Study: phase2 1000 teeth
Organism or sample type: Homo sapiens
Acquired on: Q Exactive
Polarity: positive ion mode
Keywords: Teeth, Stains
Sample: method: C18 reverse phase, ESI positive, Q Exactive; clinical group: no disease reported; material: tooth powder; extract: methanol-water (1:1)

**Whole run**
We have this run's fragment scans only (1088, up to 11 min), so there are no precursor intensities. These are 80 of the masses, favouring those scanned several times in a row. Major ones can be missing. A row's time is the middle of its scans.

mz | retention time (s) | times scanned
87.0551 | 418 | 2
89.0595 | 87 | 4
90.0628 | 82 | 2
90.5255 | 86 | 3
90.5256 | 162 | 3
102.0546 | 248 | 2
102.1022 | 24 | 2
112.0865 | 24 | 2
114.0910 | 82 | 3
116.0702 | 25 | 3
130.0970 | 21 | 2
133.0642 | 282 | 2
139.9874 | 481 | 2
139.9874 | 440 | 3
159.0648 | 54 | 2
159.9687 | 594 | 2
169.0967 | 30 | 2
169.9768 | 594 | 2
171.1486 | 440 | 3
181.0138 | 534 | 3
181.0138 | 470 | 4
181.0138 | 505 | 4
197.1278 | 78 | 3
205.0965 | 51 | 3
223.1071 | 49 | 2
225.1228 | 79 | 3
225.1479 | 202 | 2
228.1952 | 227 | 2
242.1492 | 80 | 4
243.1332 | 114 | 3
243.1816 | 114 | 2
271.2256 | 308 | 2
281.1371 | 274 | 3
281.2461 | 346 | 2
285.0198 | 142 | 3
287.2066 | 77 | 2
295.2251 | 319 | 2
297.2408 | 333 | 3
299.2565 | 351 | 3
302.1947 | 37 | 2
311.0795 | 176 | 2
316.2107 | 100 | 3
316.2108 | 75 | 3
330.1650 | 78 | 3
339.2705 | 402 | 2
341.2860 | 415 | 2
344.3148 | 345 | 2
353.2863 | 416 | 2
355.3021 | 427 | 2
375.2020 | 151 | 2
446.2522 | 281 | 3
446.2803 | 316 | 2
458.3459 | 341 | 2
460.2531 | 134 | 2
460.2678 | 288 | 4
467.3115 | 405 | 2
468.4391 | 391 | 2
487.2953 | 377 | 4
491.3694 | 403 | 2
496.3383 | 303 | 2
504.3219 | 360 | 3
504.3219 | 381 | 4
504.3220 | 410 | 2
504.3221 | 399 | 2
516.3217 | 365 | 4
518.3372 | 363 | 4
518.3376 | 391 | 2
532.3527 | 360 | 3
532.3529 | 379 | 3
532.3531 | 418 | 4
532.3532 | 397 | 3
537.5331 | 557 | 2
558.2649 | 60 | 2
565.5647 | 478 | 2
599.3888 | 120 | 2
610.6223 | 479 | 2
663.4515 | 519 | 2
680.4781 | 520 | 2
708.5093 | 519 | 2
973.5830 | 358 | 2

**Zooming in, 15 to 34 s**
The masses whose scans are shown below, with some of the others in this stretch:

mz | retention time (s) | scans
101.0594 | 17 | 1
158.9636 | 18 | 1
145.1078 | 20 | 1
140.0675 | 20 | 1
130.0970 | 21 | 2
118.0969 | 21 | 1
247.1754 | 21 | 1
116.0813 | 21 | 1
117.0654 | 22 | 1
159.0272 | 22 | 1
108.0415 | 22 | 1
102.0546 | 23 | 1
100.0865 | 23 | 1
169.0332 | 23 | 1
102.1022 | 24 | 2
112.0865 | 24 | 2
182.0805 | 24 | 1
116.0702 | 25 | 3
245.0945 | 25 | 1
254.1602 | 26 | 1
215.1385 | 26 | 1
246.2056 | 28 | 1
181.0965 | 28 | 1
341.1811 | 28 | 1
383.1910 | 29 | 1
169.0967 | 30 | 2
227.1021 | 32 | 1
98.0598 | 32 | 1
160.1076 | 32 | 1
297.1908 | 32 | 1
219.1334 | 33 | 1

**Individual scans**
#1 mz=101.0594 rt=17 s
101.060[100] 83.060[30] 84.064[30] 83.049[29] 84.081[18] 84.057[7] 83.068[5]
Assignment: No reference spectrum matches. Formula: undetermined. Mass differences fit H2O to 83.049. Low-mass fragments fit 83.049 C5H7O+.

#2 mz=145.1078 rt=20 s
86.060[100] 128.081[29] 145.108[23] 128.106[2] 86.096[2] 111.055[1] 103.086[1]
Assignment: [M+H]+ of C5H12N4O, probably 4-guanidinobutanamide, NC(=O)CCCN=C(N)N. Confidence 0.86.
Ranked candidates for C5H12N4O [M+H]+: 4-guanidinobutanamide, NC(=O)CCCN=C(N)N (0.86); 4-(hydrazinylmethylideneamino)butanamide, NN=CNCCCC(N)=O (0.04); something else (0.10)
Annotated peaks: 86.060 = C4H8NO+; 128.081 = C5H10N3O+; 145.108 = precursor

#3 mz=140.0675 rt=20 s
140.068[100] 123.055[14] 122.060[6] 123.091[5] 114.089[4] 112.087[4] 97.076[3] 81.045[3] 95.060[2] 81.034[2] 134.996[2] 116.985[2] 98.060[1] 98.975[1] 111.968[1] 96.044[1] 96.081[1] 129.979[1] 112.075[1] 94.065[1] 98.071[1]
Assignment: The ion is C5H11NNaO2+. Another ion of the same compound would help confirm this.

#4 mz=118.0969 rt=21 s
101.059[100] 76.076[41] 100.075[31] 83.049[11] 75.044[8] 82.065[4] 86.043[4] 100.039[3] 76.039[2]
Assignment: Best ion formula, uncertain: C4H12N3O+.

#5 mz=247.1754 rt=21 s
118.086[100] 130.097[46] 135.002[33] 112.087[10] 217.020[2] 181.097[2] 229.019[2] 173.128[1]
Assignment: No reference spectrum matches. Formula: undetermined. Low-mass fragments fit 130.097 C5H12N3O+, 118.086 C5H12NO2+, 112.087 C5H10N3+.

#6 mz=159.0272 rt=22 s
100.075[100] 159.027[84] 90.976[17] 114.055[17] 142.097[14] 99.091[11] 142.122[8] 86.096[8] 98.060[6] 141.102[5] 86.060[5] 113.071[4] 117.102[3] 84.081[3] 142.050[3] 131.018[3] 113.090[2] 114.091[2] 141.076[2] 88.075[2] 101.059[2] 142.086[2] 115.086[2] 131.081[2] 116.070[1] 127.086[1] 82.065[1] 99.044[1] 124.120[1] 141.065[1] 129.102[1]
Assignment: Best ion formula, uncertain: C5H4N4NaO+. Another ion of the same compound would help confirm this.

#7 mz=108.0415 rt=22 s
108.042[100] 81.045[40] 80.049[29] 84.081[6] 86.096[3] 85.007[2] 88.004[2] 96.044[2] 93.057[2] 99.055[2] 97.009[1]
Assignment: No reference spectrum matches. Formula: undetermined.

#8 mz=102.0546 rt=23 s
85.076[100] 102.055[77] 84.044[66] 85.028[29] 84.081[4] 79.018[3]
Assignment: Ion C4H8NO2+, likely [M+H]+ of C4H7NO2; structure open.

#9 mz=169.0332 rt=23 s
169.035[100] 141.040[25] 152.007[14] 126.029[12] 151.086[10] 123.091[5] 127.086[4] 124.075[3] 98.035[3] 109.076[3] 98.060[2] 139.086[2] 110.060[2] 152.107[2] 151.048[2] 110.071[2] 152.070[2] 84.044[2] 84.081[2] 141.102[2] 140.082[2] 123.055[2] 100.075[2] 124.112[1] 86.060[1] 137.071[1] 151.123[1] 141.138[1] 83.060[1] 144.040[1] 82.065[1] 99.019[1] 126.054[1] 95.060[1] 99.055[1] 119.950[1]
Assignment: [M+H]+ of C5H4N4O3; a weak lead is Uric acid, O=c1[nH]c(=O)c2[nH]c(O)nc2[nH]1 or something close to it. Confidence 0.67.
Ranked candidates for C5H4N4O3 [M+H]+: Uric acid, O=c1[nH]c(=O)c2[nH]c(O)nc2[nH]1 (0.21); something else (0.79)
Annotated peaks: 98.035 = C3H4N3O+; 126.029 = C4H4N3O2+; 141.040 = C4H5N4O2+; 169.035 = precursor

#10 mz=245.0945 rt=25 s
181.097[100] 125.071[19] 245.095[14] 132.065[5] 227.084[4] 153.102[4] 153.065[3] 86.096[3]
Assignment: [M+H]+ of C10H16N2O3S; a weak lead is Cyclo(L-Pro-OMet), C[S+]([O-])CCC1NC(=O)C2CCCN2C1=O or something close to it. Confidence 0.62.
Annotated peaks: 125.071 = C6H9N2O+; 132.065 = C5H10NO3+; 153.102 = C8H13N2O+; 181.097 = C9H13N2O2+; 227.084 = C10H15N2O2S+; 245.095 = precursor

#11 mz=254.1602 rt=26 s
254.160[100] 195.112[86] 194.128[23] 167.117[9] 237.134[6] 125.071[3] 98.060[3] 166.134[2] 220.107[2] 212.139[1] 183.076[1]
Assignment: [M+H]+ of C11H19N5O2; a weak lead is Verpacamide A, NC(N)=NCCCC1NC(=O)C2CCCN2C1=O or something close to it. Confidence 0.60. Likely class: Carboxylic acids and derivatives.
Annotated peaks: 167.117 = C9H15N2O+; 194.128 = C10H16N3O+; 195.112 = C10H15N2O2+; 237.134 = C11H17N4O2+; 254.160 = precursor

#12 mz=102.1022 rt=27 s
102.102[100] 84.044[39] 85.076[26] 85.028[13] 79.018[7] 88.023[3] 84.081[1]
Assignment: Ion C4H12N3+, likely [M+H]+ of C4H11N3; structure open.

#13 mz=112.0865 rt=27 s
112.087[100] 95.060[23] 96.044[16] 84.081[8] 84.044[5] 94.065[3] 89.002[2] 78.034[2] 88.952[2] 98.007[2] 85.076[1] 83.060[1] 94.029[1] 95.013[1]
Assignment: Ion C5H10N3+, likely [M+H]+ of C5H9N3; structure open.

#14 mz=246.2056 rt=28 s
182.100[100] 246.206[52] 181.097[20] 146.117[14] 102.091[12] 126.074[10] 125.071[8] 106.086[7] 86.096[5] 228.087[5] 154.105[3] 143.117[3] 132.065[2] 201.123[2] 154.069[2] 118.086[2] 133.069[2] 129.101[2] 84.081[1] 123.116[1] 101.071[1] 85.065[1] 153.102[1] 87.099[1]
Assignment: The ion is C13H28NO3+. A better scan would help confirm this. Much of the strong signal is not assigned to this ion.

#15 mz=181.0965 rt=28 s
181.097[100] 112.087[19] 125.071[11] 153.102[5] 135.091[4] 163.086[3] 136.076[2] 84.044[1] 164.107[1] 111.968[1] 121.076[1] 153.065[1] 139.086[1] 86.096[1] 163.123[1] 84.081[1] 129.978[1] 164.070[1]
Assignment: The ion is C9H13N2O2+. Confidence 0.96.
Annotated peaks: 84.044 = C4H6NO+; 121.076 = C7H9N2+; 125.071 = C6H9N2O+; 135.091 = C8H11N2+; 136.076 = C8H10NO+; 139.086 = C7H11N2O+; 153.065 = C7H9N2O2+; 153.102 = C8H13N2O+; 163.086 = C9H11N2O+; 181.097 = precursor

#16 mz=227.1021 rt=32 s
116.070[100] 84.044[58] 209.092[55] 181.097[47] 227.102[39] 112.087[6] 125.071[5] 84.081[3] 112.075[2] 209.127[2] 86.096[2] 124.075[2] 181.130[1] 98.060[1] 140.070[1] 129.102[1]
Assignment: [M+H]+ of C10H14N2O4; a weak lead is PyroGlu-Pro, O=C1CCC(C(=O)N2CCCC2C(=O)O)N1 or something close to it. Confidence 0.53.
Annotated peaks: 84.044 = C4H6NO+; 116.070 = C5H10NO2+; 125.071 = C6H9N2O+; 181.097 = C9H13N2O2+; 209.092 = C10H13N2O3+; 227.102 = precursor

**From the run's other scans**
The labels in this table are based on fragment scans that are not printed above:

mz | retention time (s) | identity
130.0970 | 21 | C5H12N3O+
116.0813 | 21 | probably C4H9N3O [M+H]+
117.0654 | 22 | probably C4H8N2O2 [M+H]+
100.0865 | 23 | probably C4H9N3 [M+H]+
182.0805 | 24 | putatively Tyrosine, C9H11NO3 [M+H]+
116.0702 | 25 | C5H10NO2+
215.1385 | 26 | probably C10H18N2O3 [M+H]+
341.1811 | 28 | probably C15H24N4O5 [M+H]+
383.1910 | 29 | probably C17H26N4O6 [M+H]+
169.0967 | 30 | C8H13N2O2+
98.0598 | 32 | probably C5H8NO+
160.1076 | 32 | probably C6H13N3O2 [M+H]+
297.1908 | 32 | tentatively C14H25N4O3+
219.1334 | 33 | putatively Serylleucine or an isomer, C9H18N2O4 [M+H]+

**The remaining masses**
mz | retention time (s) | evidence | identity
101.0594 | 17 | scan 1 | unassigned
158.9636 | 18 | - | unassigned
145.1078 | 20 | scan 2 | likely 4-guanidinobutanamide, C5H12N4O [M+H]+
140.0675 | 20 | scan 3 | probably C5H11NNaO2+
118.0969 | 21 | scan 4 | tentatively C4H12N3O+
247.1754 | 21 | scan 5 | unassigned
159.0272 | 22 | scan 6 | tentatively C5H4N4NaO+
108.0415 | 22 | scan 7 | unassigned
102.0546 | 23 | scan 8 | probably C4H7NO2 [M+H]+
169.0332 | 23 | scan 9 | tentatively Uric acid or an isomer, C5H4N4O3 [M+H]+
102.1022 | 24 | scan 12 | probably C4H11N3 [M+H]+
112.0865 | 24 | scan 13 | probably C5H9N3 [M+H]+
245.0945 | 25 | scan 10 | tentatively Cyclo(L-Pro-OMet) or an isomer, C10H16N2O3S [M+H]+
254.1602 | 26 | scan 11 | tentatively Verpacamide A or an isomer, C11H19N5O2 [M+H]+
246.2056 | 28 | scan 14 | probably C13H28NO3+ (the spectrum may be mixed)
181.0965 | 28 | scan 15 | C9H13N2O2+
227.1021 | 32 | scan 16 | tentatively PyroGlu-Pro or an isomer, C10H14N2O4 [M+H]+